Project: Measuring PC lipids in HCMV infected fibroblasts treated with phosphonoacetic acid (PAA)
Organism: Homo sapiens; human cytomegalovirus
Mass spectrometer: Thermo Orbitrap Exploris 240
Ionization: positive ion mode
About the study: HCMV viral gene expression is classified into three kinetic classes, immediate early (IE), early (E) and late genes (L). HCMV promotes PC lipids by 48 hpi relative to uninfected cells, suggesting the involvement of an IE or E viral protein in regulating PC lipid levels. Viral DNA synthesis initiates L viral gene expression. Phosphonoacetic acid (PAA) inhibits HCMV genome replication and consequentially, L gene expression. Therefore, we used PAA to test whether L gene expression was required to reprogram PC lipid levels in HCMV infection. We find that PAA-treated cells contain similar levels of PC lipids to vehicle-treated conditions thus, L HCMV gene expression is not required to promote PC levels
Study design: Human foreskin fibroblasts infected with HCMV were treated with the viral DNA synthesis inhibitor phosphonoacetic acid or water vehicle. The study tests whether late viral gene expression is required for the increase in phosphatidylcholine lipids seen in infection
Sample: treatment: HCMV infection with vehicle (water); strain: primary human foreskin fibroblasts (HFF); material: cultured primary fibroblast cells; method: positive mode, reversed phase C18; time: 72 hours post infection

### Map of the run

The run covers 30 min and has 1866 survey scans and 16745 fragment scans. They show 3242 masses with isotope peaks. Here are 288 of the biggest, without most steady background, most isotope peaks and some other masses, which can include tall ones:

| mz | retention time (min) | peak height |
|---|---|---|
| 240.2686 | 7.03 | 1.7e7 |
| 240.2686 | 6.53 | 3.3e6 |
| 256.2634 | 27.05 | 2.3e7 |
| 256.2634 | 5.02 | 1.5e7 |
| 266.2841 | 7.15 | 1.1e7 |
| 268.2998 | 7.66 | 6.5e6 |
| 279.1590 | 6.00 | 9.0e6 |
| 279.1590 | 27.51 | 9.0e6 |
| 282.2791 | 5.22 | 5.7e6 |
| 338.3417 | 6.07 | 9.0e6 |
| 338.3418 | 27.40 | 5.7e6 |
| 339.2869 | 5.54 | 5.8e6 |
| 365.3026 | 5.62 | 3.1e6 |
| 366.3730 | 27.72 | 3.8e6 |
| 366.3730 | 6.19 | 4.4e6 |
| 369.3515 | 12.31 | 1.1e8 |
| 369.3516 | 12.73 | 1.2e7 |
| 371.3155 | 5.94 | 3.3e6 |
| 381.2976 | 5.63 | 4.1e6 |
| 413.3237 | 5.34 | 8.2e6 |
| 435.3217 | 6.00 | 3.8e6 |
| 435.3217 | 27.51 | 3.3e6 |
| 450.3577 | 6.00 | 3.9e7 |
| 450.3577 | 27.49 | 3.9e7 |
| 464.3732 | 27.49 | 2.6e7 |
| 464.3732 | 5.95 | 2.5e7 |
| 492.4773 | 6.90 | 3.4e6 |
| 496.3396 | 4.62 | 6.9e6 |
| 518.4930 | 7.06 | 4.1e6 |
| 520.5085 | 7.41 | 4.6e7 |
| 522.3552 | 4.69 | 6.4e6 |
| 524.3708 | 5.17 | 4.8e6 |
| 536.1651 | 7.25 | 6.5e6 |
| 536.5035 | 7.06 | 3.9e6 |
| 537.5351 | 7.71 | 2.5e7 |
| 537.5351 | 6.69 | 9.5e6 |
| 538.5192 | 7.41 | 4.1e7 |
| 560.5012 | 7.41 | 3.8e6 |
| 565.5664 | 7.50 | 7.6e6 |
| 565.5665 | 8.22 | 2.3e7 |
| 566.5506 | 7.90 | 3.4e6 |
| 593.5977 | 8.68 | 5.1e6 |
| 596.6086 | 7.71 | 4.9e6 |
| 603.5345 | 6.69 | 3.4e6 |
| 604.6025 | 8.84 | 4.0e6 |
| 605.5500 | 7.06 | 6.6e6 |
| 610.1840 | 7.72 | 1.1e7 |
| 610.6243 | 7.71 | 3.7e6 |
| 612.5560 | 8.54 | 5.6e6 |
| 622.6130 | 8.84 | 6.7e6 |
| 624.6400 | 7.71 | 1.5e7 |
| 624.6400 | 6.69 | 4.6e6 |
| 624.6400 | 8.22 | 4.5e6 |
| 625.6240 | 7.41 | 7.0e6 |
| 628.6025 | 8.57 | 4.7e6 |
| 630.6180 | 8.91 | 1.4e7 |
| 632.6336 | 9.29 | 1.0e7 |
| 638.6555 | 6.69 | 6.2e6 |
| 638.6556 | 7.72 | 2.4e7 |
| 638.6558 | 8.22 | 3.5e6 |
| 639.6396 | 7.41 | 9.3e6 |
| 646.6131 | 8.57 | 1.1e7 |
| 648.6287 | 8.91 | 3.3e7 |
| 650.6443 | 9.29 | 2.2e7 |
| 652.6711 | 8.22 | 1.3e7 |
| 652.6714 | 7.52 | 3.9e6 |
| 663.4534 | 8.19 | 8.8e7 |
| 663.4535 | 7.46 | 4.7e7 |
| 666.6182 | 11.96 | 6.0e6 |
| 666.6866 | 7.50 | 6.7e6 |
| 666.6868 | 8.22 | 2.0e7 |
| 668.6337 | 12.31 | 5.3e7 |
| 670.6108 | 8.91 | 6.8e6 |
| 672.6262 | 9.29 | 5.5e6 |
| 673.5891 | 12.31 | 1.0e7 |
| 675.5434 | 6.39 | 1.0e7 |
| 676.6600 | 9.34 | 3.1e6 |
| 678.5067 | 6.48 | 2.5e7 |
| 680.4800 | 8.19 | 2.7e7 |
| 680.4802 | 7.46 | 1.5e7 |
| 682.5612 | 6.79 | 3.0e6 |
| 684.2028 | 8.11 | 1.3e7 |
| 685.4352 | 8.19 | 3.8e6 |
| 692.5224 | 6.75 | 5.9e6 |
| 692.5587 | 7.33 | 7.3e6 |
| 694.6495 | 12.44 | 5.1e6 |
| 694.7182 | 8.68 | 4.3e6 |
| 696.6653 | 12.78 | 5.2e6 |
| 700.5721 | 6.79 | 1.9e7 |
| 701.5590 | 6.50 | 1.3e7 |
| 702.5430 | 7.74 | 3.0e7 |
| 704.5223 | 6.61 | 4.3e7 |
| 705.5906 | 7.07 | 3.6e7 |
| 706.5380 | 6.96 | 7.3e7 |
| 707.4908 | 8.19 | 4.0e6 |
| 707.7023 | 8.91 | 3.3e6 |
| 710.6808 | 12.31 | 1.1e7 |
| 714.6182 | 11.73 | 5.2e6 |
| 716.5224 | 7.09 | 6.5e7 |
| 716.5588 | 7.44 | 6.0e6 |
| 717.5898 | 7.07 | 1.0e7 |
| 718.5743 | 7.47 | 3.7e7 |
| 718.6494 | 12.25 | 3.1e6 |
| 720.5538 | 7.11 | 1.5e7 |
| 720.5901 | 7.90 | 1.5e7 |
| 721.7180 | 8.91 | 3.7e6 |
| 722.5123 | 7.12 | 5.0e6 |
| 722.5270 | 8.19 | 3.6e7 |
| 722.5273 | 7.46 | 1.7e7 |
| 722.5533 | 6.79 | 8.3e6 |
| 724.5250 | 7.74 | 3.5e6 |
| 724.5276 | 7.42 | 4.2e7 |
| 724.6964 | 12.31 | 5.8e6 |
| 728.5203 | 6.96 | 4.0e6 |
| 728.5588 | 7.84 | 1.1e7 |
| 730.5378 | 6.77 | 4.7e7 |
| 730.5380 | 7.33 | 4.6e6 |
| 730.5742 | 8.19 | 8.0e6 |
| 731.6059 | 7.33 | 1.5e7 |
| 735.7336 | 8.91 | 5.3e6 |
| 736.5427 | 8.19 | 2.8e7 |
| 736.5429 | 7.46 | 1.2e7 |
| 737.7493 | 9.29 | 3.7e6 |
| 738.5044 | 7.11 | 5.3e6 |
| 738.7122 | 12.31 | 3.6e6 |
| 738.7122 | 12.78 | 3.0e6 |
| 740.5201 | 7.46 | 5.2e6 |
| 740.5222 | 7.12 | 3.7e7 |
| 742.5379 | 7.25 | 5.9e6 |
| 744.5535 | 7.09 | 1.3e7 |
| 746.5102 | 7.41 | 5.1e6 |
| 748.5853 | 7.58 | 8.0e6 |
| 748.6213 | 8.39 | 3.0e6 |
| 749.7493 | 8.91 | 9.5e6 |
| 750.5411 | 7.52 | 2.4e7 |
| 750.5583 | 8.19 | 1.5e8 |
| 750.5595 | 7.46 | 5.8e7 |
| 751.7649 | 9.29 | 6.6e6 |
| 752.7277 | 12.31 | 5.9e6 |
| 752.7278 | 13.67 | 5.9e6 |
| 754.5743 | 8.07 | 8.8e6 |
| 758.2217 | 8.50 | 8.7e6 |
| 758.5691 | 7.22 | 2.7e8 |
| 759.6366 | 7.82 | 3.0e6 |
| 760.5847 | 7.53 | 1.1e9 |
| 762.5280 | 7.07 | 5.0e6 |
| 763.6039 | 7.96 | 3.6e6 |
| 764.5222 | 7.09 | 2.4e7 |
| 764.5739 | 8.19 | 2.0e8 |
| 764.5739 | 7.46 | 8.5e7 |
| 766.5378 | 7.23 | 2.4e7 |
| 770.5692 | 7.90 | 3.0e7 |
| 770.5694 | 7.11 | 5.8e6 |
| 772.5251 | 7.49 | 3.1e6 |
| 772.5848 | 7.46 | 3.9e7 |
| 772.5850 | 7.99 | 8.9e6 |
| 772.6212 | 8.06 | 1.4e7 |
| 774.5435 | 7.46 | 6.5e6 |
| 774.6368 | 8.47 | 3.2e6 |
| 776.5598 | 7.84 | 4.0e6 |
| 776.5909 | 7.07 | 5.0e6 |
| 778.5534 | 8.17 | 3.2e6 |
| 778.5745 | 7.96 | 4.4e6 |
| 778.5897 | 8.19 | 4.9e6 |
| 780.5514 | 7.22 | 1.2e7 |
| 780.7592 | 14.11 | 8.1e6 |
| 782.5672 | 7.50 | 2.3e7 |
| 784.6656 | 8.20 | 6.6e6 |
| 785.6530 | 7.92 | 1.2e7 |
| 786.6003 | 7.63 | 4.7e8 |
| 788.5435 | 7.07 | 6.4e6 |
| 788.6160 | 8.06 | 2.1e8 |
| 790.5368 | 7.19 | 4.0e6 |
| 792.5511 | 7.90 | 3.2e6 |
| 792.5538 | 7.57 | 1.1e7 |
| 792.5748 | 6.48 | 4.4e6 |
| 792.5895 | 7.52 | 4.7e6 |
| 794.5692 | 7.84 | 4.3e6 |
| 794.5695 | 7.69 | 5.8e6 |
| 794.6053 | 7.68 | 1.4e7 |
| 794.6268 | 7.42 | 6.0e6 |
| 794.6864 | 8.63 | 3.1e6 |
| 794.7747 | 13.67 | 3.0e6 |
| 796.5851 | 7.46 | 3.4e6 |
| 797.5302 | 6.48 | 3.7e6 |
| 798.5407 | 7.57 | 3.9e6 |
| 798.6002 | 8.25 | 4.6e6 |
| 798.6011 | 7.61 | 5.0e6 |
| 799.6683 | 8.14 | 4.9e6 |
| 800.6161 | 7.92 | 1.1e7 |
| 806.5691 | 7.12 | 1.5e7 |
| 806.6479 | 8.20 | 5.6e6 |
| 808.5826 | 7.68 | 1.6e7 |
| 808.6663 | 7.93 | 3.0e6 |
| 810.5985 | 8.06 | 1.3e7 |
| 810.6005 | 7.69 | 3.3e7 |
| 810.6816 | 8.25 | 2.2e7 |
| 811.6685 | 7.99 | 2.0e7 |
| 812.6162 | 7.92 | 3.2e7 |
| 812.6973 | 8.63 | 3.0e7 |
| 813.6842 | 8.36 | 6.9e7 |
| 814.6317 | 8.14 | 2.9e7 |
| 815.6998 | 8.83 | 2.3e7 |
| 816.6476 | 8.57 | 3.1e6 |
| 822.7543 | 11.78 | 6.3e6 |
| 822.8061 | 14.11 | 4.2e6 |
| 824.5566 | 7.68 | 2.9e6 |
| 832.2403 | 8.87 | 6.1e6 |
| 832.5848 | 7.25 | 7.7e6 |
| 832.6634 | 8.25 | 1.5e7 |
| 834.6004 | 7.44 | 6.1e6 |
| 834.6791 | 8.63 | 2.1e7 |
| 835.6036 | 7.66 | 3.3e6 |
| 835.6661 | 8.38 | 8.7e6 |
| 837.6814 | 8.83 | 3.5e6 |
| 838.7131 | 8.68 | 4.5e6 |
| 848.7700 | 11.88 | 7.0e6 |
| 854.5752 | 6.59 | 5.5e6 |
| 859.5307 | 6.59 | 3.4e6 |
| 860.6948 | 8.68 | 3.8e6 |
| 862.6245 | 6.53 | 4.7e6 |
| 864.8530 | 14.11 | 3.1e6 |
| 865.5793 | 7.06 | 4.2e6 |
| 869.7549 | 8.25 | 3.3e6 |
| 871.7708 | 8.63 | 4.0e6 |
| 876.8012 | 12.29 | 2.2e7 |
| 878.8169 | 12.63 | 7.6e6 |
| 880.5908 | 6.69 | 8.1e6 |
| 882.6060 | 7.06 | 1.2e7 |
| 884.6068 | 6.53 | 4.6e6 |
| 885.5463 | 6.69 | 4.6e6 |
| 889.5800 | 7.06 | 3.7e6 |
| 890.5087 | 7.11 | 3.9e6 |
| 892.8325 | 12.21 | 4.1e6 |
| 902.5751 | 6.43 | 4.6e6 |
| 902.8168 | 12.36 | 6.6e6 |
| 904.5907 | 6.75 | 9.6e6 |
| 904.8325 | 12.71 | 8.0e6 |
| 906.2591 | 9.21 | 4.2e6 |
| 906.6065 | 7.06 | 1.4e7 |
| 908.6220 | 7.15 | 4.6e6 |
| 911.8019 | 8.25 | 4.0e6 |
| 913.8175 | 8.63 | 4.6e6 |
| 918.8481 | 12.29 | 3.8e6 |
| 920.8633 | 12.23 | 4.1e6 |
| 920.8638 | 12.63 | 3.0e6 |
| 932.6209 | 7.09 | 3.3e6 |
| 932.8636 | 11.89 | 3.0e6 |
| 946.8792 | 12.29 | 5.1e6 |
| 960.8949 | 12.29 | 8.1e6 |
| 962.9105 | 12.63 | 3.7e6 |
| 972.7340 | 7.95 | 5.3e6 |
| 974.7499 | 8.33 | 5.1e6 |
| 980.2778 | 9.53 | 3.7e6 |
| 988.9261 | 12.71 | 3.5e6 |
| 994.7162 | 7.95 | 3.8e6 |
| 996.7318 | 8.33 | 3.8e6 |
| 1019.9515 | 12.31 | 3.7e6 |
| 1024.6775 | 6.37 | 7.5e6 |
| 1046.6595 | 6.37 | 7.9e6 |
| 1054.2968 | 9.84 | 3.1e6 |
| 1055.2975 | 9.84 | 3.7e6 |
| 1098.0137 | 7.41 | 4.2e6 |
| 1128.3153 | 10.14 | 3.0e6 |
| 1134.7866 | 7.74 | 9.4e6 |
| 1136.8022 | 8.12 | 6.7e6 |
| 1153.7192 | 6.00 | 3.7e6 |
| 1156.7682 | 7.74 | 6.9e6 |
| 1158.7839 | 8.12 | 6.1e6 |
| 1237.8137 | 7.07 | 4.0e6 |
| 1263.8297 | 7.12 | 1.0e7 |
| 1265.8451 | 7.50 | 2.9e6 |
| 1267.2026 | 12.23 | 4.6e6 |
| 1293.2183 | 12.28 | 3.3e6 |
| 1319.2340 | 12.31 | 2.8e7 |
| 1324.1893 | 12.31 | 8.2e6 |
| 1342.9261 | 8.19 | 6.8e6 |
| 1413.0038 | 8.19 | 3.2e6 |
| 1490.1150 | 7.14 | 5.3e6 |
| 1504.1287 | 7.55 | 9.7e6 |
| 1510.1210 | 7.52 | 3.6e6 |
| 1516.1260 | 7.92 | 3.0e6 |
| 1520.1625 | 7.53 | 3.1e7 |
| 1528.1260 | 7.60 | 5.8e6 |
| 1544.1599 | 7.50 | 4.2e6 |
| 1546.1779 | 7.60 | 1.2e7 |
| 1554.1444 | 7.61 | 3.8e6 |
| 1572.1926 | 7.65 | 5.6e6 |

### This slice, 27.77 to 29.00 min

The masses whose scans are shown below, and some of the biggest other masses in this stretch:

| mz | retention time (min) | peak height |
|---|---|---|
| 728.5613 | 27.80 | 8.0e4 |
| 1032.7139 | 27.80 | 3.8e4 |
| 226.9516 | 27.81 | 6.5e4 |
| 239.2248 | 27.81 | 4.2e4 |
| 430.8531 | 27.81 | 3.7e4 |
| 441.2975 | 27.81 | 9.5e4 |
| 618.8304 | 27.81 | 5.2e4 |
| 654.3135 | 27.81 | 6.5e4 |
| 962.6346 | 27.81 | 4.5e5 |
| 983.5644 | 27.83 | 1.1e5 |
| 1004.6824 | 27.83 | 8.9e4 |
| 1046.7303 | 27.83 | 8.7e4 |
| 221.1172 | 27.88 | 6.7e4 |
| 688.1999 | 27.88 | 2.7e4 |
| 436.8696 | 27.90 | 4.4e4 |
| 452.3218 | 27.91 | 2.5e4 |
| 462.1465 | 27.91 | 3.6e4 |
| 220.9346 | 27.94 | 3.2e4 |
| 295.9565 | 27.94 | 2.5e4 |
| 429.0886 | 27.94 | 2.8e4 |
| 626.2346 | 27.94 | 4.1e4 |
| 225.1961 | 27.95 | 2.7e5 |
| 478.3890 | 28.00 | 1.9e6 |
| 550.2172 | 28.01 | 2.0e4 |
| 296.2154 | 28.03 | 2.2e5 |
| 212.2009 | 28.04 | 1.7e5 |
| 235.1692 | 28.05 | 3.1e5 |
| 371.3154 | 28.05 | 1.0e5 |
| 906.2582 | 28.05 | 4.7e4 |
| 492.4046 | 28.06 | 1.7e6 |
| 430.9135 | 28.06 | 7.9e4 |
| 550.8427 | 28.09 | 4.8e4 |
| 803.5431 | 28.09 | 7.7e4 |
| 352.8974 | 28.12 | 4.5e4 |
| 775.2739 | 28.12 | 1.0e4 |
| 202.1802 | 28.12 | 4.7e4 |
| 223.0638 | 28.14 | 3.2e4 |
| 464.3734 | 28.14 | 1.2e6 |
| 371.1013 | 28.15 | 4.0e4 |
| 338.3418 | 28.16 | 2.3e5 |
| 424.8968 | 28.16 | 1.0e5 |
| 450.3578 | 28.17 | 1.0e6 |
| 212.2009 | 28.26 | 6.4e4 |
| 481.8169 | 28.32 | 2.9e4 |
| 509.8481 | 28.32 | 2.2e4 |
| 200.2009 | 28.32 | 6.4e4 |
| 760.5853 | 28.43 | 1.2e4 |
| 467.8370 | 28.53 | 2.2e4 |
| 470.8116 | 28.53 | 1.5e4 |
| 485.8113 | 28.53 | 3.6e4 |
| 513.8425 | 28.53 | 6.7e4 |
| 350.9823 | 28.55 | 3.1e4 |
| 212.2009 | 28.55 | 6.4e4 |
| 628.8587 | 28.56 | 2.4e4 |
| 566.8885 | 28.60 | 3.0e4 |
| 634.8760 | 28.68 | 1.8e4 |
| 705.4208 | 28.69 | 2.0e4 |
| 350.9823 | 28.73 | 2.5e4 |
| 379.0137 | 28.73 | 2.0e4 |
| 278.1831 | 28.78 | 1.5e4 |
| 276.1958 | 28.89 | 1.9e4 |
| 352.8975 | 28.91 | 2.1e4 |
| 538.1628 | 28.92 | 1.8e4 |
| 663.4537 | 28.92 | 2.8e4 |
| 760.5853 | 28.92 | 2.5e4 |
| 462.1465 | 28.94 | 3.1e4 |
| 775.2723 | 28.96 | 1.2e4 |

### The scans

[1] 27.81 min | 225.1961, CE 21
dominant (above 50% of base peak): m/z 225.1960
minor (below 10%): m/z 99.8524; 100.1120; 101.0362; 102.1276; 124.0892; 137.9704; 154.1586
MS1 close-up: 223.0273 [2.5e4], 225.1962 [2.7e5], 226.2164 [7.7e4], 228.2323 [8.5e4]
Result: Best ion formula, uncertain: C13H25N2O+. (p = 0.87).
Assigned peaks: m/z 225.1960 precursor | m/z 154.1586 C10H20N+ (C3H5NO lost) | m/z 102.1276 C6H16N+ | m/z 100.1120 C6H14N+

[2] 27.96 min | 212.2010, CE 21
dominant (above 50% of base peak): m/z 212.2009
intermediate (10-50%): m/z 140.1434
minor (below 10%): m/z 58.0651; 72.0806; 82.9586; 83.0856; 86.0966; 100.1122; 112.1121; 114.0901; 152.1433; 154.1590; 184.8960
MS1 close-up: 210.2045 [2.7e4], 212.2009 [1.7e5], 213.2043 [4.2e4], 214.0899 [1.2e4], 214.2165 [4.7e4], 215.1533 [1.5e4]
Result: Ion formula C13H26NO+; adduct and structure open. (p = 0.99).
Assigned peaks: m/z 212.2009 precursor | m/z 154.1590 C10H20N+ (C3H6O lost) | m/z 152.1433 C10H18N+ (C3H8O lost) | m/z 140.1434 C9H18N+ (C4H8O lost) | m/z 112.1121 C7H14N+ | m/z 100.1122 C6H14N+ | m/z 86.0966 C5H12N+ | m/z 83.0856 C6H11+ | m/z 72.0806 C4H10N+ | m/z 58.0651 C3H8N+

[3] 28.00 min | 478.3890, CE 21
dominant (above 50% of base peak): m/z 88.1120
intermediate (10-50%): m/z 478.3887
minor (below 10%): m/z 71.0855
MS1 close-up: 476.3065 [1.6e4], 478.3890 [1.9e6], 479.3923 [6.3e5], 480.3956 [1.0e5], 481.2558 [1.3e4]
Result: Best ion formula, uncertain: C29H52NO4+. (p = 0.86).
Assigned peaks: m/z 478.3887 precursor | m/z 88.1120 C5H14N+ | m/z 71.0855 C5H11+

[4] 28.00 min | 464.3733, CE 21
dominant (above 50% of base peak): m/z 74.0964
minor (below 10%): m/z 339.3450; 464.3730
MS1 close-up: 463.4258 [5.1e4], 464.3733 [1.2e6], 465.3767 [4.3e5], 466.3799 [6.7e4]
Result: Best ion formula, uncertain: C28H50NO4+. A better scan would help confirm this. (p = 0.76).
Assigned peaks: m/z 464.3730 precursor | m/z 74.0964 C4H12N+

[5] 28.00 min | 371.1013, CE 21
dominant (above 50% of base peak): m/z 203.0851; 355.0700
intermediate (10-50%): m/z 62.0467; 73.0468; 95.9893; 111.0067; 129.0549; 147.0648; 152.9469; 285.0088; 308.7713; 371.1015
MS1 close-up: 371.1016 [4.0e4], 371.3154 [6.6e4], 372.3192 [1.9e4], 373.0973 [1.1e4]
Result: Reads as siloxane background ion. (p = 0.95) The spectrum may be mixed.

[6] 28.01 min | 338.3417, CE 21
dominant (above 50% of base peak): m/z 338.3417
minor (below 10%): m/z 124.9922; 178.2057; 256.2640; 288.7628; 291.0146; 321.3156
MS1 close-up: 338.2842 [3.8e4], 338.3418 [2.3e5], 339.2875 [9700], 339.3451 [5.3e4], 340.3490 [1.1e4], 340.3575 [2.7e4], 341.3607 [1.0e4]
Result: Best ion formula, uncertain: C22H44NO+. (p = 0.86).
Assigned peaks: m/z 338.3417 precursor | m/z 321.3156 C22H41O+ (NH3 lost) | m/z 256.2640 C16H34NO+ (C6H10 lost)
Candidates for C22H43NO [M+H]+, with the chance of each: 12% N-cyclohexylhexadecanamide, CCCCCCCCCCCCCCCC(=O)NC1CCCCC1 | 88% not listed

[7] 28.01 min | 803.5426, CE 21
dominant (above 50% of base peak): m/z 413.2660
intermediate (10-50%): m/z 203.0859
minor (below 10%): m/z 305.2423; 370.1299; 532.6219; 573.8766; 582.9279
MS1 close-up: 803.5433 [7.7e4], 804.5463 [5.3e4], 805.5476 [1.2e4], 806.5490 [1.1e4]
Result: Best ion formula, uncertain: C48H76NaO8+. (p = 0.51).
Assigned peaks: m/z 413.2660 C24H38NaO4+ | m/z 203.0859 C16H11+

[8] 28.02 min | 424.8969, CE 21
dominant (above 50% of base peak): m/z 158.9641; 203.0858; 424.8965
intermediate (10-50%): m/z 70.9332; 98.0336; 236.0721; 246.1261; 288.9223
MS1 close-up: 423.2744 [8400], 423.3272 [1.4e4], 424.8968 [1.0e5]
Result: Reads as inorganic or metal-containing ion. A better scan would help confirm this. (p = 0.78)

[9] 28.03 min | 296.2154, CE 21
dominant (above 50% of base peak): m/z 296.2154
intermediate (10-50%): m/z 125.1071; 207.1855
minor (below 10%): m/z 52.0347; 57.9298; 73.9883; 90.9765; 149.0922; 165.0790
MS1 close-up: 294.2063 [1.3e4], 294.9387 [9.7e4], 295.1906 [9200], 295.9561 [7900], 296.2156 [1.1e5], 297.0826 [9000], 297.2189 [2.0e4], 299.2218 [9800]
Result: Candidate ion formulas, none certain: C16H30N3S+, score 0.45.

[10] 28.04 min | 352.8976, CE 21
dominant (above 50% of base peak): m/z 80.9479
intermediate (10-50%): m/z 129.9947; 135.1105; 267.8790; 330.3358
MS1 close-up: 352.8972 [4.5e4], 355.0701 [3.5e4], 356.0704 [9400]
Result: Probably not a sample metabolite as such: salt cluster ion, C4O4ClF6Na4+. A better scan would help confirm this. (p = 0.94)

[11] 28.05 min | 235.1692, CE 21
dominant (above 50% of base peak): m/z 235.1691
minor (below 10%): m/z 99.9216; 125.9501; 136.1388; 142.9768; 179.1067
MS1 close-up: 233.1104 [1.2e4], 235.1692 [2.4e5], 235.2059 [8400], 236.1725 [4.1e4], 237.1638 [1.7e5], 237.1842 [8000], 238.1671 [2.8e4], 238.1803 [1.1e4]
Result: Best ion formula, uncertain: C15H23O2+.

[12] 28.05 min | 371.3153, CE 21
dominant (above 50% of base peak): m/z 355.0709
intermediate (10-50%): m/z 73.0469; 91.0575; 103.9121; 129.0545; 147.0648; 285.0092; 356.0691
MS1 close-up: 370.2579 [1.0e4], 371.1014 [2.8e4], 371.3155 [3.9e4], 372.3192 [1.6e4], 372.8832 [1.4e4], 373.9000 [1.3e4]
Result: Reads as siloxane background ion. (p = 0.95)

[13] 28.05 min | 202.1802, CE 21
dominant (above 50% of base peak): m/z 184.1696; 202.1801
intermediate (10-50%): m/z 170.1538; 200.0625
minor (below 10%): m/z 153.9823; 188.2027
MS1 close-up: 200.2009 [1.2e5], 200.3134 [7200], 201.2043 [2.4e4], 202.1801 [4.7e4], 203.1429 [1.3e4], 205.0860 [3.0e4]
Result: C11H24NO2+; most likely C11H23NO2 as [M+H]+. No structure assigned. (p = 0.80).
Assigned peaks: m/z 202.1801 precursor | m/z 184.1696 C11H22NO+ (H2O lost) | m/z 170.1538 C10H20NO+ (CH4O lost)

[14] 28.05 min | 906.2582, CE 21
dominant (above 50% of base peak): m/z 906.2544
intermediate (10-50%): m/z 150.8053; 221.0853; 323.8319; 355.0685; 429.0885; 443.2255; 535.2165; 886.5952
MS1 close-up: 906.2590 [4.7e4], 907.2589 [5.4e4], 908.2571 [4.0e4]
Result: Reads as siloxane background ion. A better scan would help confirm this. (p = 0.93)

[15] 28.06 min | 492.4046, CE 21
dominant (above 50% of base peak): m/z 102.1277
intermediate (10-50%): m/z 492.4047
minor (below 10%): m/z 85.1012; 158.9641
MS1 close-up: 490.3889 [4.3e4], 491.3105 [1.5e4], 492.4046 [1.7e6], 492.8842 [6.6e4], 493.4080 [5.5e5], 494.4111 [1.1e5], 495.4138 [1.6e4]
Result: Tentatively CCCCCCNC(=O)CCC(C)C1CCC2C3C(O)CC4CC(O)CCC4(C)C3CC(O)C12C or a related isomer (C30H53NO4, [M+H]+). (p = 0.62).
Assigned peaks: m/z 492.4047 precursor | m/z 102.1277 C6H16N+ | m/z 85.1012 C6H13+
Candidates for C30H53NO4 [M+H]+, with the chance of each: 24% CCCCCCNC(=O)CCC(C)C1CCC2C3C(O)CC4CC(O)CCC4(C)C3CC(O)C12C | 4% CCCCCCNC(=O)CCC(C)C1CCC2C3C(O)C(O)C4CC(O)CCC4(C)C3CCC12C (in silico) | 72% not listed

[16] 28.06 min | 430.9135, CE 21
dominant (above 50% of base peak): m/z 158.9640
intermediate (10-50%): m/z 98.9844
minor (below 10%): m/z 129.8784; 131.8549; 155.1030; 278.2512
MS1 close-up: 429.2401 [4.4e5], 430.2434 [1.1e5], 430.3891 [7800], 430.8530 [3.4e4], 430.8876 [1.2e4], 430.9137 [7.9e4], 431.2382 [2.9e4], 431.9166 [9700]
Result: Reads as salt cluster ion. (p = 0.65) The spectrum may be mixed.

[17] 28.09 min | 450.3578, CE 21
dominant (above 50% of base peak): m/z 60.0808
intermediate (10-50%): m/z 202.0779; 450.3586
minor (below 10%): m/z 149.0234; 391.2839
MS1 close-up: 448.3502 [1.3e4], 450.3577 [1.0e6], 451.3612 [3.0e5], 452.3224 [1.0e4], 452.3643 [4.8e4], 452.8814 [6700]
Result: Ion formula C27H48NO4+; adduct and structure open. (p = 0.97).
Assigned peaks: m/z 450.3586 precursor | m/z 391.2839 C24H39O4+ (C3H9N lost) | m/z 149.0234 C8H5O3+ | m/z 60.0808 C3H10N+

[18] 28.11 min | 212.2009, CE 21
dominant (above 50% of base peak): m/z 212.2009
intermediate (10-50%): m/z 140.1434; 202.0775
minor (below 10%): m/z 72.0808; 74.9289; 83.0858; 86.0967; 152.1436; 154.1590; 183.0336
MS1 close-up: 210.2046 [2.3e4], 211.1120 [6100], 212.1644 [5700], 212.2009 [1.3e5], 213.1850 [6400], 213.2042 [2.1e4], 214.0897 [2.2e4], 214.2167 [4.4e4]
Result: Ion formula C13H26NO+; adduct and structure open. (p = 0.98).
Assigned peaks: m/z 212.2009 precursor | m/z 154.1590 C10H20N+ (C3H6O lost) | m/z 152.1436 C10H18N+ (C3H8O lost) | m/z 140.1434 C9H18N+ (C4H8O lost) | m/z 86.0967 C5H12N+ | m/z 83.0858 C6H11+ | m/z 72.0808 C4H10N+

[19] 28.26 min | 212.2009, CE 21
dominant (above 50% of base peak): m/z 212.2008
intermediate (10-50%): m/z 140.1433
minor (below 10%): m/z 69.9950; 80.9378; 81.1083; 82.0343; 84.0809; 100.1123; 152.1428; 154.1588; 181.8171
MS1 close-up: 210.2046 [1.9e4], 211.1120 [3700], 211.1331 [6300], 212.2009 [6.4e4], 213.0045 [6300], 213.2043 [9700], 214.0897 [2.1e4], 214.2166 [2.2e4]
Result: Ion formula C13H26NO+; adduct and structure open. (p = 0.94).
Assigned peaks: m/z 212.2008 precursor | m/z 154.1588 C10H20N+ (C3H6O lost) | m/z 152.1428 C10H18N+ (C3H8O lost) | m/z 140.1433 C9H18N+ (C4H8O lost) | m/z 100.1123 C6H14N+ | m/z 84.0809 C5H10N+

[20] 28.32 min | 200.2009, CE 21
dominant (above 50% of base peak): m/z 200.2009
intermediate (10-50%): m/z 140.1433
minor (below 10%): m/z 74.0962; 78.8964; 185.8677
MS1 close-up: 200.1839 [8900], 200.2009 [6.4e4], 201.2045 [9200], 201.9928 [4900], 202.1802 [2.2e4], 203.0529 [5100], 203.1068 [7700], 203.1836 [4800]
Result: Ion formula C12H26NO+; adduct and structure open. (p = 0.98).
Assigned peaks: m/z 200.2009 precursor | m/z 140.1433 C9H18N+ (C3H8O lost) | m/z 74.0962 C4H12N+

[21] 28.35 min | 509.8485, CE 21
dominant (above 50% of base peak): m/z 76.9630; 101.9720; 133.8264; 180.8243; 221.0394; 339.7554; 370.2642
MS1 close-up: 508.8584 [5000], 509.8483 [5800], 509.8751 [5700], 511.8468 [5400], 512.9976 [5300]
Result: Reads as inorganic or metal-containing ion. (p = 0.65)

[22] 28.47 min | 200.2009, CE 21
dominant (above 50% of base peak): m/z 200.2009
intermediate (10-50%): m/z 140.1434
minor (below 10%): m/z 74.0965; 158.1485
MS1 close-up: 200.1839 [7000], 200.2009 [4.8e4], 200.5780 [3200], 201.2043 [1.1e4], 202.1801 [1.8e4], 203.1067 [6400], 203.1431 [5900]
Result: Ion formula C12H26NO+; adduct and structure open. (p = 0.99).
Assigned peaks: m/z 200.2009 precursor | m/z 140.1434 C9H18N+ (C3H8O lost) | m/z 74.0965 C4H12N+

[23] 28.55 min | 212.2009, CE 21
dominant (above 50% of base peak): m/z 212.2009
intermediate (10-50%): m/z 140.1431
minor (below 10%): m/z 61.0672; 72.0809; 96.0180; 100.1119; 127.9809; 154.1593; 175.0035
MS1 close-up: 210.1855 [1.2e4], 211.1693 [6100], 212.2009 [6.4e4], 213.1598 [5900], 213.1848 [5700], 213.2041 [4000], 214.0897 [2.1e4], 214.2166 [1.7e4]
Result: Ion formula C13H26NO+; adduct and structure open. (p = 0.93).
Assigned peaks: m/z 212.2009 precursor | m/z 154.1593 C10H20N+ (C3H6O lost) | m/z 140.1431 C9H18N+ (C4H8O lost) | m/z 100.1119 C6H14N+ | m/z 72.0809 C4H10N+

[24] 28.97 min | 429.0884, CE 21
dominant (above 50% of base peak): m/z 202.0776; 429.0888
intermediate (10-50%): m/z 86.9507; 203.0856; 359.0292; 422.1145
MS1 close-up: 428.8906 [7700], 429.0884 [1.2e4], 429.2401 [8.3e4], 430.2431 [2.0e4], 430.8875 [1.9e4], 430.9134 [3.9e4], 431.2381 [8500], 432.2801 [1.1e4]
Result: Reads as siloxane background ion. A better scan would help confirm this. (p = 0.93) The spectrum may be mixed.

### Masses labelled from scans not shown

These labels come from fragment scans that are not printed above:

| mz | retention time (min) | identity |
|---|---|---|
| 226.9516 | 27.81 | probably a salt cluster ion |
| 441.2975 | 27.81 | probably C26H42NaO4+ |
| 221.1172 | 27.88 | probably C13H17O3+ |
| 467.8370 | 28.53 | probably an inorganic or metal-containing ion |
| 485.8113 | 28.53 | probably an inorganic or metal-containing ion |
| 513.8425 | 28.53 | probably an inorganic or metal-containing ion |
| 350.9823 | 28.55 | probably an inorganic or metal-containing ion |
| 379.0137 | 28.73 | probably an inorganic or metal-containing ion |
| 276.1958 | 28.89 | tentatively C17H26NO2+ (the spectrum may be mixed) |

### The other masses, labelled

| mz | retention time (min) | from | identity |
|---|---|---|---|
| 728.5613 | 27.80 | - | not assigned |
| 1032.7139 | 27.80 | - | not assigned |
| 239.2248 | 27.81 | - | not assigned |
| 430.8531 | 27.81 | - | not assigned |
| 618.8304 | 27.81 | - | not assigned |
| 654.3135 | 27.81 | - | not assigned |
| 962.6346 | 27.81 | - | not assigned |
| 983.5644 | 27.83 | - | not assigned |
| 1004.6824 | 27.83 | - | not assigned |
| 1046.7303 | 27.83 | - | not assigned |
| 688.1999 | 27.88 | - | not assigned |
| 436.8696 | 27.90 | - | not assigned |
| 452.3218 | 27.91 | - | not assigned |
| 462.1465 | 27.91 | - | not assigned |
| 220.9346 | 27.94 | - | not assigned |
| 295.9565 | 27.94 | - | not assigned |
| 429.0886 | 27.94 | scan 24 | probably a siloxane background ion |
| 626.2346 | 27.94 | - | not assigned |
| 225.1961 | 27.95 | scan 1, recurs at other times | tentatively C13H25N2O+ (perhaps background, or a peak's tail) |
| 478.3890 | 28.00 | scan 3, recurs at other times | tentatively C29H52NO4+ (perhaps background, or a peak's tail) |
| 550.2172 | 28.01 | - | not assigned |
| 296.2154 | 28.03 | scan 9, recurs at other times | not assigned (perhaps background, or a peak's tail) |
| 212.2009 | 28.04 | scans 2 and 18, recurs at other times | C13H26NO+ (perhaps background, or a peak's tail) |
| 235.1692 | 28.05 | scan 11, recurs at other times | tentatively C15H23O2+ (perhaps background, or a peak's tail) |
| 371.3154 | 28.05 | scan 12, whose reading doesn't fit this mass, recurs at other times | not assigned (perhaps background, or a peak's tail) |
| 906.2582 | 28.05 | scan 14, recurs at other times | probably a siloxane background ion (perhaps background, or a peak's tail) |
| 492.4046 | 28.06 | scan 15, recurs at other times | tentatively CCCCCCNC(=O)CCC(C)C1CCC2C3C(O)CC4CC(O)CCC4(C)C3CC(O)C12C or an isomer, C30H53NO4 [M+H]+ (perhaps background, or a peak's tail) |
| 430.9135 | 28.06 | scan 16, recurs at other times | probably a salt cluster ion (perhaps background, or a peak's tail) |
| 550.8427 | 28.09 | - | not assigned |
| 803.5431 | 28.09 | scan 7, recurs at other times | tentatively C48H76NaO8+ (perhaps background, or a peak's tail) |
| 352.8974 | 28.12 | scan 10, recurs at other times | probably a salt cluster ion (perhaps background, or a peak's tail) |
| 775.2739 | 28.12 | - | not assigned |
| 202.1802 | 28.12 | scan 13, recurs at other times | probably C11H23NO2 [M+H]+ (perhaps background, or a peak's tail) |
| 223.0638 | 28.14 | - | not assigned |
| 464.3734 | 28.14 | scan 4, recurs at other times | tentatively C28H50NO4+ (perhaps background, or a peak's tail) |
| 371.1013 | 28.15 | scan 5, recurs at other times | probably a siloxane background ion (perhaps background, or a peak's tail) |
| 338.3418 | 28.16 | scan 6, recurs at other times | tentatively C22H44NO+ (perhaps background, or a peak's tail) |
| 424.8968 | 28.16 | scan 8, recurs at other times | probably an inorganic or metal-containing ion (perhaps background, or a peak's tail) |
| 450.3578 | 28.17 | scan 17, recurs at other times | C27H48NO4+ (perhaps background, or a peak's tail) |
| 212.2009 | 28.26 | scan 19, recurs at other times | C13H26NO+ (perhaps background, or a peak's tail) |
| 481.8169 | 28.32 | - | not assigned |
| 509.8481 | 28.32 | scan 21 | probably an inorganic or metal-containing ion |
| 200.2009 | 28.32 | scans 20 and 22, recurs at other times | C12H26NO+ (perhaps background, or a peak's tail) |
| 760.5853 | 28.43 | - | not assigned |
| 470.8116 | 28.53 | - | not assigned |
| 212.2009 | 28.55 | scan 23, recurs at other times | C13H26NO+ (perhaps background, or a peak's tail) |
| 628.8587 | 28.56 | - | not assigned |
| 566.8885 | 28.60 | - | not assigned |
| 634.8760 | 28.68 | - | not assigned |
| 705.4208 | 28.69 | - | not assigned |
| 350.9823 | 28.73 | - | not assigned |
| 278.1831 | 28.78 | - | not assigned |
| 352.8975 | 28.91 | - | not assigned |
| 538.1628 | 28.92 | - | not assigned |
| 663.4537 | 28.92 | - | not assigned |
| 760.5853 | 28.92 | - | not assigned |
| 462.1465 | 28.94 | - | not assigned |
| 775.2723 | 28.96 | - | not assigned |